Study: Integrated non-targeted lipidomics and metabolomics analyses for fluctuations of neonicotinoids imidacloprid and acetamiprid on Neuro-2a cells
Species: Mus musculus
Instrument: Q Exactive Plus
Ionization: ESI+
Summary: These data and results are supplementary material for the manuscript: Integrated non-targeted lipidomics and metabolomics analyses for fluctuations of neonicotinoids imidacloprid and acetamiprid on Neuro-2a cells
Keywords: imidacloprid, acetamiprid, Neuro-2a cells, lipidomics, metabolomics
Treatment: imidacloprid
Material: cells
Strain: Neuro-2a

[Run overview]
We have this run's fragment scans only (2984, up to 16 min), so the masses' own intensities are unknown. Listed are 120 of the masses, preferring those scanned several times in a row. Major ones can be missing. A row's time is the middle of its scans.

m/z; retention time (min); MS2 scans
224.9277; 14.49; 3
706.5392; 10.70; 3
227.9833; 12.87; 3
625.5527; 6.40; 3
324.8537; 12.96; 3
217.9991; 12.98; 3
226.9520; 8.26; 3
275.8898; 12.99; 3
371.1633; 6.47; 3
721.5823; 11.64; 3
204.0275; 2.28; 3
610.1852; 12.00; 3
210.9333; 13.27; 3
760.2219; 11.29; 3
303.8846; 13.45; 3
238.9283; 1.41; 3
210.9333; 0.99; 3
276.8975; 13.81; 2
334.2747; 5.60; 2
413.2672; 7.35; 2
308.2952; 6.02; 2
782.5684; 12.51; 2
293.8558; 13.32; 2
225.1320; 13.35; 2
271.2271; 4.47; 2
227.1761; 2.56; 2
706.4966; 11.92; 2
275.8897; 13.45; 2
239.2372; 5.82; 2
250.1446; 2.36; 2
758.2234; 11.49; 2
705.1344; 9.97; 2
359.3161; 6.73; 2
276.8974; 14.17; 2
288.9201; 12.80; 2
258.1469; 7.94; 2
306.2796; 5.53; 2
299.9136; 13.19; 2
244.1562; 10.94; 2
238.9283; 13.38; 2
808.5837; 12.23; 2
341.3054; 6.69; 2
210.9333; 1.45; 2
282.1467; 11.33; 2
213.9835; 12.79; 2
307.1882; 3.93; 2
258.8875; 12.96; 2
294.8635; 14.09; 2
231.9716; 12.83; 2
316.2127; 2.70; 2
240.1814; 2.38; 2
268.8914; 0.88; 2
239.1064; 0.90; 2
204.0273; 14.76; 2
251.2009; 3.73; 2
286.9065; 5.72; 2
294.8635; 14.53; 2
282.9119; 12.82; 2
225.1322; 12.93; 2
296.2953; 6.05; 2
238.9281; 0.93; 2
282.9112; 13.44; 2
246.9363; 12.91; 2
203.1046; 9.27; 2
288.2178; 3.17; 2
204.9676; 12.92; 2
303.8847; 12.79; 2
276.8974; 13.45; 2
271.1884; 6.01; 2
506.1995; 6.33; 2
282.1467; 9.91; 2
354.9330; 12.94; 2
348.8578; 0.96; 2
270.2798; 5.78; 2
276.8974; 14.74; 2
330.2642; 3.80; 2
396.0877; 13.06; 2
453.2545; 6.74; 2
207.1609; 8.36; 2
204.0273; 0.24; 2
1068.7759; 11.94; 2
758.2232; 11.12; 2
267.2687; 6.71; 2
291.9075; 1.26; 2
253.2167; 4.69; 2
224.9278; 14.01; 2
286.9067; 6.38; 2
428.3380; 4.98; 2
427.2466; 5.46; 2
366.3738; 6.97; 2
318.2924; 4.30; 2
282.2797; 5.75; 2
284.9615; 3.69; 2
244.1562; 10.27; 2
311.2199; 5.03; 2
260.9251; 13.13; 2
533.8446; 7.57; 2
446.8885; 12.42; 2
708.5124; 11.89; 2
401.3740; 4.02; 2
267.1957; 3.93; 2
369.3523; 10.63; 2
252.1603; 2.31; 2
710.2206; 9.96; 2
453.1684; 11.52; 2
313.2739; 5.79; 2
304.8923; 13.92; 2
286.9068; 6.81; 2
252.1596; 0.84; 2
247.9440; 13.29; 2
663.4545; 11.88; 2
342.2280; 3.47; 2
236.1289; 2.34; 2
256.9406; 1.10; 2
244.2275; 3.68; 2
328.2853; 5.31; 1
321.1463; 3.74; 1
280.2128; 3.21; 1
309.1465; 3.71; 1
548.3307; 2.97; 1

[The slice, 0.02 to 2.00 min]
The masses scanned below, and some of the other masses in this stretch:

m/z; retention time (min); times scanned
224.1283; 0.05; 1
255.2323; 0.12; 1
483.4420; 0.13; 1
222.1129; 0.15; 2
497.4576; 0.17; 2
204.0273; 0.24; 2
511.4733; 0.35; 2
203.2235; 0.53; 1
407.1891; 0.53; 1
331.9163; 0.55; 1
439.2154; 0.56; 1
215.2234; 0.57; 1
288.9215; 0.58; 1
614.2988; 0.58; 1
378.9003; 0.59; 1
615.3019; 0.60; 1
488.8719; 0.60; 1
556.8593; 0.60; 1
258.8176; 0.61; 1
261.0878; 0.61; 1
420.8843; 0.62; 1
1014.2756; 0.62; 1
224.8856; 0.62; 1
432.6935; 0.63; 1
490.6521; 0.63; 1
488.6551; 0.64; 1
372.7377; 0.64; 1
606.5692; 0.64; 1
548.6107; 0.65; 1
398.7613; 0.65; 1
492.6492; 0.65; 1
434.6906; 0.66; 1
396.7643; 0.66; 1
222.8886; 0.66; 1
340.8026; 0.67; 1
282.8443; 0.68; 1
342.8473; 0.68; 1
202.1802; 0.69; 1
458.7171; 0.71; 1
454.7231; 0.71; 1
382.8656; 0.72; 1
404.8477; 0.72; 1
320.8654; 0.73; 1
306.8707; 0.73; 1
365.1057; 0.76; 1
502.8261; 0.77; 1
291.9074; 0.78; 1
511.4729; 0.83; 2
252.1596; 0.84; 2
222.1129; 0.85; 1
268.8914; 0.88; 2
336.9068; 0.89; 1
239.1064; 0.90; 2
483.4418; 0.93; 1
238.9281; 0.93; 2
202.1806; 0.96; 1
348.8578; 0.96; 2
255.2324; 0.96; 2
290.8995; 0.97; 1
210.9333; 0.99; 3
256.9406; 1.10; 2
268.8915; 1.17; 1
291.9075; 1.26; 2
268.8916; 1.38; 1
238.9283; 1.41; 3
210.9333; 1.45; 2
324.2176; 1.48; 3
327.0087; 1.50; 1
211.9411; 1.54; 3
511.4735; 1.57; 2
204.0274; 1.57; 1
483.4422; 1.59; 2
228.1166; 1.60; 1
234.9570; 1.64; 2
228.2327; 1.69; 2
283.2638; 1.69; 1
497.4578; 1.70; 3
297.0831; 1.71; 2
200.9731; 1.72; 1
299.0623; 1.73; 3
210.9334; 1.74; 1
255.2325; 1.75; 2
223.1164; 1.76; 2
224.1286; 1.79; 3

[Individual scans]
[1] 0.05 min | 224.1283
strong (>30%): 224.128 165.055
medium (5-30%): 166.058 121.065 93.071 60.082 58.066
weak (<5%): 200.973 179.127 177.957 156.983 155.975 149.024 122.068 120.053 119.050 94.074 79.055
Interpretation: Ion formula C12H18NO3+; adduct and structure open. Estimated probability 1.00.
Assigned peaks: 58.066: C3H8N+ loss of C9H10O3; 60.082: C3H10N+ loss of C9H8O3; 79.055: C6H7+ loss of C6H11NO3; 93.071: C7H9+ loss of C5H9NO3; 119.050: C8H7O+ loss of C4H11NO2; 121.065: C8H9O+ loss of C4H9NO2; 165.055: C9H9O3+ loss of C3H9N; 224.128: C12H18NO3+ precursor

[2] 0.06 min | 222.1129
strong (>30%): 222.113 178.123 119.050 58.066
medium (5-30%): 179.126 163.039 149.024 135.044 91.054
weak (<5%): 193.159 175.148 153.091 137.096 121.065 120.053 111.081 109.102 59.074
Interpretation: Ion formula C12H16NO3+; adduct and structure open. Estimated probability 1.00.
Possible structures for C12H16NO3 [M]+ (probability): C[N+](C)(C)CC(=O)c1ccc(C(=O)O)cc1 (in silico), p=0.09; C[N+](C)(C)C(C(=O)O)C(=O)c1ccccc1 (in silico), p=0.07; something else, p=0.84
Assigned peaks: 58.066: C3H8N+ loss of C9H8O3; 91.054: C7H7+ loss of C5H9NO3; 111.081: C7H11O+ loss of C5H5NO2; 119.050: C8H7O+ loss of C4H9NO2; 135.044: C8H7O2+ loss of C4H9NO; 149.024: C8H5O3+ loss of C4H11N; 163.039: C9H7O3+ loss of C3H9N; 178.123: C11H16NO+ loss of CO2; 222.113: C12H16NO3+ precursor

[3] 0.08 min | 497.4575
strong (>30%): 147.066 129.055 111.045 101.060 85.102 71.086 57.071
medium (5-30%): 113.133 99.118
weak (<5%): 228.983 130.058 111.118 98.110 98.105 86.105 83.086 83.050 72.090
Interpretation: Level 4: C31H60O4 | [M+H]+.
Assigned peaks: 57.071: C4H9+; 71.086: C5H11+; 85.102: C6H13+; 99.118: C7H15+; 101.060: C5H9O2+; 111.045: C6H7O2+; 113.133: C8H17+; 129.055: C6H9O3+; 147.066: C6H11O4+

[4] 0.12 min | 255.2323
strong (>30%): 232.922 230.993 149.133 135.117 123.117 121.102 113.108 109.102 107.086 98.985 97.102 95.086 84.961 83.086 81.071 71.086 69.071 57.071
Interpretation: Ion formula C16H31O2+; adduct and structure open. May be an in-source fragment. Estimated probability 1.00.
Assigned peaks: 57.071: C4H9+ loss of C12H22O2; 69.071: C5H9+ loss of C11H22O2; 71.086: C5H11+ loss of C11H20O2; 81.071: C6H9+ loss of C10H22O2; 83.086: C6H11+ loss of C10H20O2; 95.086: C7H11+ loss of C9H20O2; 97.102: C7H13+ loss of C9H18O2; 107.086: C8H11+; 109.102: C8H13+ loss of C8H18O2; 121.102: C9H13+; 123.117: C9H15+ loss of C7H16O2; 135.117: C10H15+

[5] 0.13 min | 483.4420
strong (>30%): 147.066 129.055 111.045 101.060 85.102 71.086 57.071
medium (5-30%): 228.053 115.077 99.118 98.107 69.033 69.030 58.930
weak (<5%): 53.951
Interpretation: Ion formula C30H59O4+; adduct and structure open. Estimated probability 0.98. Likely class: Fatty Acyls.
Assigned peaks: 57.071: C4H9+; 69.033: C4H5O+; 71.086: C5H11+; 85.102: C6H13+; 99.118: C7H15+; 101.060: C5H9O2+; 111.045: C6H7O2+; 129.055: C6H9O3+; 147.066: C6H11O4+

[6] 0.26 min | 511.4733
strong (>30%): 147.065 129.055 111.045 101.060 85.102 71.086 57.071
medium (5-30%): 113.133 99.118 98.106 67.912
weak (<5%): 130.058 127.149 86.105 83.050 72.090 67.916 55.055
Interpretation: Ion formula C32H63O4+; adduct and structure open. Estimated probability 0.98.
Assigned peaks: 57.071: C4H9+; 71.086: C5H11+; 83.050: C5H7O+; 85.102: C6H13+; 99.118: C7H15+; 101.060: C5H9O2+; 111.045: C6H7O2+; 113.133: C8H17+; 129.055: C6H9O3+; 147.065: C6H11O4+

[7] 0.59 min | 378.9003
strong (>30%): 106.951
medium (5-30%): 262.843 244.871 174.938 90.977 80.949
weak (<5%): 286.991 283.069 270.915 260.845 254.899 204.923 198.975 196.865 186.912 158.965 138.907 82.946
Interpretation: Reads as inorganic or metal-containing ion. Estimated probability 0.80.

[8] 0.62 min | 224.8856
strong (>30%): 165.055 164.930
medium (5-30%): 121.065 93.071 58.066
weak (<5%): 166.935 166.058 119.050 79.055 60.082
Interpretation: No confident formula. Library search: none.

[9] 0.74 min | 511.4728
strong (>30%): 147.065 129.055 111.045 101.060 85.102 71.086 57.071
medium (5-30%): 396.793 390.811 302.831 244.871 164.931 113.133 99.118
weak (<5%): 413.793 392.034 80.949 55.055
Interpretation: Ion formula C32H63O4+; adduct and structure open. Estimated probability 0.92.
Assigned peaks: 55.055: C4H7+; 57.071: C4H9+; 71.086: C5H11+; 85.102: C6H13+; 99.118: C7H15+; 101.060: C5H9O2+; 111.045: C6H7O2+; 113.133: C8H17+; 129.055: C6H9O3+; 147.065: C6H11O4+

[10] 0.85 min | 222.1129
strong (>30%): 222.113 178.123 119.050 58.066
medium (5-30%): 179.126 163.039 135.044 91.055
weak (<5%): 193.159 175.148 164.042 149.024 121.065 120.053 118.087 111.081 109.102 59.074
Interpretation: Ion formula C12H16NO3+; adduct and structure open. Estimated probability 1.00.
Possible structures for C12H16NO3 [M]+ (probability): C[N+](C)(C)CC(=O)c1ccc(C(=O)O)cc1 (in silico), p=0.09; C[N+](C)(C)C(C(=O)O)C(=O)c1ccccc1 (in silico), p=0.07; something else, p=0.84
Assigned peaks: 58.066: C3H8N+ loss of C9H8O3; 91.055: C7H7+ loss of C5H9NO3; 119.050: C8H7O+ loss of C4H9NO2; 135.044: C8H7O2+ loss of C4H9NO; 149.024: C8H5O3+ loss of C4H11N; 163.039: C9H7O3+ loss of C3H9N; 178.123: C11H16NO+ loss of CO2; 222.113: C12H16NO3+ precursor

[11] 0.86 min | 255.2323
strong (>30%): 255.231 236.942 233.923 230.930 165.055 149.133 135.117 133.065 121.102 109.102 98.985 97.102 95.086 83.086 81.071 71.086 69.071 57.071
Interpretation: Ion formula C16H31O2+; adduct and structure open. May be an in-source fragment. Estimated probability 1.00.
Assigned peaks: 57.071: C4H9+ loss of C12H22O2; 69.071: C5H9+ loss of C11H22O2; 71.086: C5H11+ loss of C11H20O2; 81.071: C6H9+ loss of C10H22O2; 83.086: C6H11+ loss of C10H20O2; 95.086: C7H11+ loss of C9H20O2; 97.102: C7H13+ loss of C9H18O2; 109.102: C8H13+ loss of C8H18O2; 121.102: C9H13+; 135.117: C10H15+; 255.231: C16H31O2+ precursor

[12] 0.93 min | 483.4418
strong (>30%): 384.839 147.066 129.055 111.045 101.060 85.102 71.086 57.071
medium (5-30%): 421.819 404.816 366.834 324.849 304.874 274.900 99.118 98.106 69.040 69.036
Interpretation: Likely formula C30H58O4 ([M+H]+, ion C30H59O4+). Estimated probability 0.93.
Possible structures for C30H58O4 [M+H]+ (probability): bis(10-methylundecyl) hexanedioate, CC(C)CCCCCCCCCOC(=O)CCCCC(=O)OCCCCCCCCCC(C)C, p=0.24; didodecyl hexanedioate, CCCCCCCCCCCCOC(=O)CCCCC(=O)OCCCCCCCCCCCC, p=0.09; bis(2-ethyldecyl) hexanedioate, CCCCCCCCC(CC)COC(=O)CCCCC(=O)OCC(CC)CCCCCCCC, p=0.05; bis(2-butyloctyl) hexanedioate, CCCCCCC(CCCC)COC(=O)CCCCC(=O)OCC(CCCC)CCCCCC, p=0.04; something else, p=0.58
Assigned peaks: 57.071: C4H9+; 71.086: C5H11+; 85.102: C6H13+; 99.118: C7H15+; 101.060: C5H9O2+; 111.045: C6H7O2+; 129.055: C6H9O3+; 147.066: C6H11O4+

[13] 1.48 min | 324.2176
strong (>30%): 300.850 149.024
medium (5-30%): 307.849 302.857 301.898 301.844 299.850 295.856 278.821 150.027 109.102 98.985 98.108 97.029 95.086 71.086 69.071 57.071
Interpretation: Likely formula C18H26O4 ([M+NH4]+, ion C18H30NO4+). Estimated probability 0.92.
Possible structures for C18H26O4 [M+NH4]+ (probability): Decyl hydrogen phthalate, CCCCCCCCCCOC(=O)c1ccccc1C(=O)O, p=0.06; Dipentyl phthalate, CCCCCOC(=O)c1ccccc1C(=O)OCCCCC, p=0.05; Monoisodecyl phthalate, CC(C)CCCCCCCOC(=O)c1ccccc1C(=O)O, p=0.03; something else, p=0.86
Assigned peaks: 57.071: C4H9+; 69.071: C5H9+; 71.086: C5H11+; 95.086: C7H11+; 97.029: C5H5O2+; 109.102: C8H13+; 149.024: C8H5O3+

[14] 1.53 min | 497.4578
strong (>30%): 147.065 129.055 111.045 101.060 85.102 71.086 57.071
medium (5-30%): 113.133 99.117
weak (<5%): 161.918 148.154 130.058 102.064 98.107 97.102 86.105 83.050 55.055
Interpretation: Formula only (level 4): C31H60O4, [M+H]+.
Assigned peaks: 57.071: C4H9+; 71.086: C5H11+; 85.102: C6H13+; 99.117: C7H15+; 101.060: C5H9O2+; 111.045: C6H7O2+; 113.133: C8H17+; 129.055: C6H9O3+; 147.065: C6H11O4+

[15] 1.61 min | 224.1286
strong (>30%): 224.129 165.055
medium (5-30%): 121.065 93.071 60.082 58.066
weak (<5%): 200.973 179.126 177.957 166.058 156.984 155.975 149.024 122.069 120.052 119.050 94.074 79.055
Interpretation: Ion formula C12H18NO3+; adduct and structure open. Estimated probability 1.00.
Assigned peaks: 58.066: C3H8N+ loss of C9H10O3; 60.082: C3H10N+ loss of C9H8O3; 79.055: C6H7+ loss of C6H11NO3; 93.071: C7H9+ loss of C5H9NO3; 119.050: C8H7O+ loss of C4H11NO2; 121.065: C8H9O+ loss of C4H9NO2; 165.055: C9H9O3+ loss of C3H9N; 224.129: C12H18NO3+ precursor

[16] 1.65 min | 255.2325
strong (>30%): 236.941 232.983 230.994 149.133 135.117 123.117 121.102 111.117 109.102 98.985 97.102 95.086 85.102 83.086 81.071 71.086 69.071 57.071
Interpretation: Ion formula C16H31O2+; adduct and structure open. May be an in-source fragment. Estimated probability 1.00.
Assigned peaks: 57.071: C4H9+ loss of C12H22O2; 69.071: C5H9+ loss of C11H22O2; 71.086: C5H11+ loss of C11H20O2; 81.071: C6H9+ loss of C10H22O2; 83.086: C6H11+ loss of C10H20O2; 85.102: C6H13+ loss of C10H18O2; 95.086: C7H11+ loss of C9H20O2; 97.102: C7H13+ loss of C9H18O2; 109.102: C8H13+ loss of C8H18O2; 111.117: C8H15+ loss of C8H16O2; 121.102: C9H13+; 123.117: C9H15+ loss of C7H16O2; 135.117: C10H15+

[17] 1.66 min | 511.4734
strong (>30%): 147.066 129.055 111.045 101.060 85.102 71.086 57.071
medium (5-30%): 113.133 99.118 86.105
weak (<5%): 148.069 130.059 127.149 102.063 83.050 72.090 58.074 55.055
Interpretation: Ion formula C32H63O4+; adduct and structure open. Estimated probability 0.98.
Assigned peaks: 57.071: C4H9+; 71.086: C5H11+; 83.050: C5H7O+; 85.102: C6H13+; 99.118: C7H15+; 101.060: C5H9O2+; 111.045: C6H7O2+; 113.133: C8H17+; 127.149: C9H19+; 129.055: C6H9O3+; 147.066: C6H11O4+

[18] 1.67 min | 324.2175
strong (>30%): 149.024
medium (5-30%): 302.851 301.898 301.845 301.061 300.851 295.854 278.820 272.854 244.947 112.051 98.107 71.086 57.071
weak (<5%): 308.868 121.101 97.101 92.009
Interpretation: Likely formula C18H26O4 ([M+NH4]+, ion C18H30NO4+). Estimated probability 0.91.
Possible structures for C18H26O4 [M+NH4]+ (probability): Decyl hydrogen phthalate, CCCCCCCCCCOC(=O)c1ccccc1C(=O)O, p=0.06; Dipentyl phthalate, CCCCCOC(=O)c1ccccc1C(=O)OCCCCC, p=0.05; Monoisodecyl phthalate, CC(C)CCCCCCCOC(=O)c1ccccc1C(=O)O, p=0.03; something else, p=0.86
Assigned peaks: 57.071: C4H9+; 71.086: C5H11+; 97.101: C7H13+; 121.101: C9H13+; 149.024: C8H5O3+

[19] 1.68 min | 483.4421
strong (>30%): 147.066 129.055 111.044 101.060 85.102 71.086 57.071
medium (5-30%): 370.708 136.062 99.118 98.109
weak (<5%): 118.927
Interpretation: Likely formula C30H58O4 ([M+H]+, ion C30H59O4+). Estimated probability 0.96.
Possible structures for C30H58O4 [M+H]+ (probability): bis(10-methylundecyl) hexanedioate, CC(C)CCCCCCCCCOC(=O)CCCCC(=O)OCCCCCCCCCC(C)C, p=0.24; didodecyl hexanedioate, CCCCCCCCCCCCOC(=O)CCCCC(=O)OCCCCCCCCCCCC, p=0.09; bis(2-ethyldecyl) hexanedioate, CCCCCCCCC(CC)COC(=O)CCCCC(=O)OCC(CC)CCCCCCCC, p=0.05; bis(2-butyloctyl) hexanedioate, CCCCCCC(CCCC)COC(=O)CCCCC(=O)OCC(CCCC)CCCCCC, p=0.04; something else, p=0.58
Assigned peaks: 57.071: C4H9+; 71.086: C5H11+; 85.102: C6H13+; 99.118: C7H15+; 101.060: C5H9O2+; 111.044: C6H7O2+; 129.055: C6H9O3+; 147.066: C6H11O4+

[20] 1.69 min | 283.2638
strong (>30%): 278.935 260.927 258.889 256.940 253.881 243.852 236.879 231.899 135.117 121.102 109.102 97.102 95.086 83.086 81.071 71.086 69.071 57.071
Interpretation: Ion formula C18H35O2+; adduct and structure open. Estimated probability 1.00.
Assigned peaks: 57.071: C4H9+; 69.071: C5H9+; 71.086: C5H11+; 81.071: C6H9+; 83.086: C6H11+; 95.086: C7H11+ loss of C11H24O2; 97.102: C7H13+ loss of C11H22O2; 109.102: C8H13+ loss of C10H22O2; 121.102: C9H13+; 135.117: C10H15+

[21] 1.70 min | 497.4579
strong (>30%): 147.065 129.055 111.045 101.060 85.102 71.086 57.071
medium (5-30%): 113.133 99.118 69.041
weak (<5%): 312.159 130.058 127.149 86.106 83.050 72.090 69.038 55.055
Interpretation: Best formula C31H60O4 as [M+H]+; not identified further.
Assigned peaks: 57.071: C4H9+; 71.086: C5H11+; 85.102: C6H13+; 99.118: C7H15+; 101.060: C5H9O2+; 111.045: C6H7O2+; 113.133: C8H17+; 129.055: C6H9O3+; 147.065: C6H11O4+

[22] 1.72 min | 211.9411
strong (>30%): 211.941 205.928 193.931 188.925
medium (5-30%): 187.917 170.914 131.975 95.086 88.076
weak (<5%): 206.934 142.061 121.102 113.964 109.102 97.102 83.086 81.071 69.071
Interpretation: Losses from the precursor: H2O to 193.931. No confident formula. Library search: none.

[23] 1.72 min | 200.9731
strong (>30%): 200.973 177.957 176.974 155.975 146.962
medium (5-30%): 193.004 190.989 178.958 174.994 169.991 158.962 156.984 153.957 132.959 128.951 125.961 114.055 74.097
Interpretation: Reads as inorganic or metal-containing ion. Estimated probability 0.80.

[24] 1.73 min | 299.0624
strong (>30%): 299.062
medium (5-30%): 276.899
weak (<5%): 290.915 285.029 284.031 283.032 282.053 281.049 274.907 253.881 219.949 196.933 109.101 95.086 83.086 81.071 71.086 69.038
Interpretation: Low-mass fragments fit 95.086 C7H11+, 71.086 C5H11+. No confident formula. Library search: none.

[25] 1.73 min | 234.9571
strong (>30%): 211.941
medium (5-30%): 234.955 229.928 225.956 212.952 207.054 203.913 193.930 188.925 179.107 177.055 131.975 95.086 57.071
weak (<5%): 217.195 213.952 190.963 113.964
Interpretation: Reads as inorganic or metal-containing ion. Estimated probability 0.80.

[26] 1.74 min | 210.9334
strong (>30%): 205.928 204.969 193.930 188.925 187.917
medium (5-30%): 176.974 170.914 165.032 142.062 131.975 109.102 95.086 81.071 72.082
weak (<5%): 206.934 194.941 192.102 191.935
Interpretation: Reads as inorganic or metal-containing ion. Estimated probability 0.80.

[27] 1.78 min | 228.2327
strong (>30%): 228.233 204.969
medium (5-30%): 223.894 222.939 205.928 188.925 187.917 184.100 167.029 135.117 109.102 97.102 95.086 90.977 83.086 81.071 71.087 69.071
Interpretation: Likely formula C14H26O ([M+NH4]+, ion C14H30NO+).

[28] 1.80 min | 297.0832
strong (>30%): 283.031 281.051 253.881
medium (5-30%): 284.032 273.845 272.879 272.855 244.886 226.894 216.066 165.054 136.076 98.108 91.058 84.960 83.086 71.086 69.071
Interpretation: Low-mass fragments fit 83.086 C6H11+, 71.086 C5H11+, 69.071 C5H9+. No confident formula. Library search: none.

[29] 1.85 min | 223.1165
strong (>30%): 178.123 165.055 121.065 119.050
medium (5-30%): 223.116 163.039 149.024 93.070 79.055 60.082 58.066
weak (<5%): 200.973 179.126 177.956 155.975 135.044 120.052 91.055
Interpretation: Best ion formula, uncertain: C12H16NO3+. What was isolated is the M+1 isotope of that ion. Estimated probability 0.87.

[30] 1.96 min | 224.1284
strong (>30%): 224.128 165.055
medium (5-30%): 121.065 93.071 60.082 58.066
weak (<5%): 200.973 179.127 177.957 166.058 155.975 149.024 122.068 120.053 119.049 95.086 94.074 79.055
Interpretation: Ion formula C12H18NO3+; adduct and structure open. Estimated probability 1.00.
Assigned peaks: 58.066: C3H8N+ loss of C9H10O3; 60.082: C3H10N+ loss of C9H8O3; 79.055: C6H7+ loss of C6H11NO3; 93.071: C7H9+ loss of C5H9NO3; 121.065: C8H9O+ loss of C4H9NO2; 165.055: C9H9O3+ loss of C3H9N; 224.128: C12H18NO3+ precursor

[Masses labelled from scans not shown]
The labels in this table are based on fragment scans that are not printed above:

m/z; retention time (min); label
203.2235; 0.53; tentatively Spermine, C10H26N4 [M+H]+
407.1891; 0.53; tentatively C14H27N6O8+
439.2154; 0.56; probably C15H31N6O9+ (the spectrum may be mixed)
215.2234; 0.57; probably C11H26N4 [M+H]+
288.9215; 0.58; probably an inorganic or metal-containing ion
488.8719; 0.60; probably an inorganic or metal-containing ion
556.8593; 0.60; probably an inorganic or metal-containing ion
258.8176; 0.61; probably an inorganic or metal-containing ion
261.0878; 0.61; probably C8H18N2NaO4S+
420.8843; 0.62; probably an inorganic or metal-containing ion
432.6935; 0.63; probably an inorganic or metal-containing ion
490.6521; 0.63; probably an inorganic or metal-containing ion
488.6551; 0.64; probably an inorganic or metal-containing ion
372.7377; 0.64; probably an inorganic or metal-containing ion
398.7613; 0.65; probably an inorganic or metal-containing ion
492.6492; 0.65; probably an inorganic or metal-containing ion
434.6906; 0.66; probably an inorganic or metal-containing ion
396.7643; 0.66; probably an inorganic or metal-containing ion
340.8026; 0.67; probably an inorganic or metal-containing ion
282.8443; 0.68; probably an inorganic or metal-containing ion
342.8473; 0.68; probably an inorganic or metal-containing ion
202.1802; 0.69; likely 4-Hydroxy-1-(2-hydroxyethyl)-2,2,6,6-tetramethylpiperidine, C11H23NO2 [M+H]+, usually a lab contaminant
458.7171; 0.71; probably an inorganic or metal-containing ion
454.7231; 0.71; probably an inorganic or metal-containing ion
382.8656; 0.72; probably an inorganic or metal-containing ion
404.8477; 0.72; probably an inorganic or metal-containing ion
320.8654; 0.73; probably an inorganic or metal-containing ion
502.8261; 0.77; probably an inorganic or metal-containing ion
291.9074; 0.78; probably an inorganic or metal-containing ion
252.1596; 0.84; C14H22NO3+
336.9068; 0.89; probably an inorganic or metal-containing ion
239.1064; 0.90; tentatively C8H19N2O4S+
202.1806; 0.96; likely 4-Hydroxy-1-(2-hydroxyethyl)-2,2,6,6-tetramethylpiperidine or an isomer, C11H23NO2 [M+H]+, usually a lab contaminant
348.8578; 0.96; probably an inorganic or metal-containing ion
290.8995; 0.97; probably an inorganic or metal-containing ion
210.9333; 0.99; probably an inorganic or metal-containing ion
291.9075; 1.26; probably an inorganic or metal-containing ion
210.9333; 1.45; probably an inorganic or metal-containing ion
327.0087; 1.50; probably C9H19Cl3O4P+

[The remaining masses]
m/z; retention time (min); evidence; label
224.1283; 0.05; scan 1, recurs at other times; C12H18NO3+ (perhaps background, or a peak's tail)
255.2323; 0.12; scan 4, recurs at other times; C16H31O2+ (perhaps background, or a peak's tail)
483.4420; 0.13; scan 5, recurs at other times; C30H59O4+ (perhaps background, or a peak's tail)
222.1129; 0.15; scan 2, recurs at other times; C12H16NO3+ (perhaps background, or a peak's tail)
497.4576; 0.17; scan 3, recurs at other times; probably C31H60O4 [M+H]+ (perhaps background, or a peak's tail)
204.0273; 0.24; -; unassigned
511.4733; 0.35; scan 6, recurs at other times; C32H63O4+ (perhaps background, or a peak's tail)
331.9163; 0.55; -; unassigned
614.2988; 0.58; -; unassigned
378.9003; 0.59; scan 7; probably an inorganic or metal-containing ion
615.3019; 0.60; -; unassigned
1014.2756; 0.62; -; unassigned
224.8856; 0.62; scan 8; unassigned
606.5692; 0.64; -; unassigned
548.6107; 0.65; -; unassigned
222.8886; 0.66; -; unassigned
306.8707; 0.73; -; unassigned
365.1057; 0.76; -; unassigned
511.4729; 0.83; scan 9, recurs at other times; C32H63O4+ (perhaps background, or a peak's tail)
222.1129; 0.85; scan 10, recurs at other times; C12H16NO3+ (perhaps background, or a peak's tail)
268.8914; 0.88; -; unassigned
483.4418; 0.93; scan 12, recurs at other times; probably C30H58O4 [M+H]+ (perhaps background, or a peak's tail)
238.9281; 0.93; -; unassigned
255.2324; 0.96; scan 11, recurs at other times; C16H31O2+ (perhaps background, or a peak's tail)
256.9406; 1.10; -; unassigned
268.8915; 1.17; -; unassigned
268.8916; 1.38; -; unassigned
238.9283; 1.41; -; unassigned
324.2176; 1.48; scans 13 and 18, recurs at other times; probably C18H26O4 [M+NH4]+ (perhaps background, or a peak's tail)
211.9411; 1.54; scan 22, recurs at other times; unassigned (perhaps background, or a peak's tail)
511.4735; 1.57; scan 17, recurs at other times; C32H63O4+ (perhaps background, or a peak's tail)
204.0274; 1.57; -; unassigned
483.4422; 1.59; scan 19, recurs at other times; probably C30H58O4 [M+H]+ (perhaps background, or a peak's tail)
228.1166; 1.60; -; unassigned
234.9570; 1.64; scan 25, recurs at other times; probably an inorganic or metal-containing ion (perhaps background, or a peak's tail)
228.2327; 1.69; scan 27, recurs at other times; probably C14H26O [M+NH4]+ (perhaps background, or a peak's tail)
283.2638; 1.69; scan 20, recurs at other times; C18H35O2+ (perhaps background, or a peak's tail)
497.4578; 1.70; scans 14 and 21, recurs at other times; probably C31H60O4 [M+H]+ (perhaps background, or a peak's tail)
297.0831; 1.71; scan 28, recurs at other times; unassigned (perhaps background, or a peak's tail)
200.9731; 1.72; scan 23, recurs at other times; probably an inorganic or metal-containing ion (perhaps background, or a peak's tail)
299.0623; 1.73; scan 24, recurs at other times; unassigned (perhaps background, or a peak's tail)
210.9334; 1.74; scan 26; probably an inorganic or metal-containing ion
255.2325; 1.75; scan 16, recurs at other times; C16H31O2+ (perhaps background, or a peak's tail)
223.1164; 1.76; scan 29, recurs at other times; perhaps an isotope peak of C12H16NO3+ (perhaps background, or a peak's tail)
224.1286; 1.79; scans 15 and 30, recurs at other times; C12H18NO3+ (perhaps background, or a peak's tail)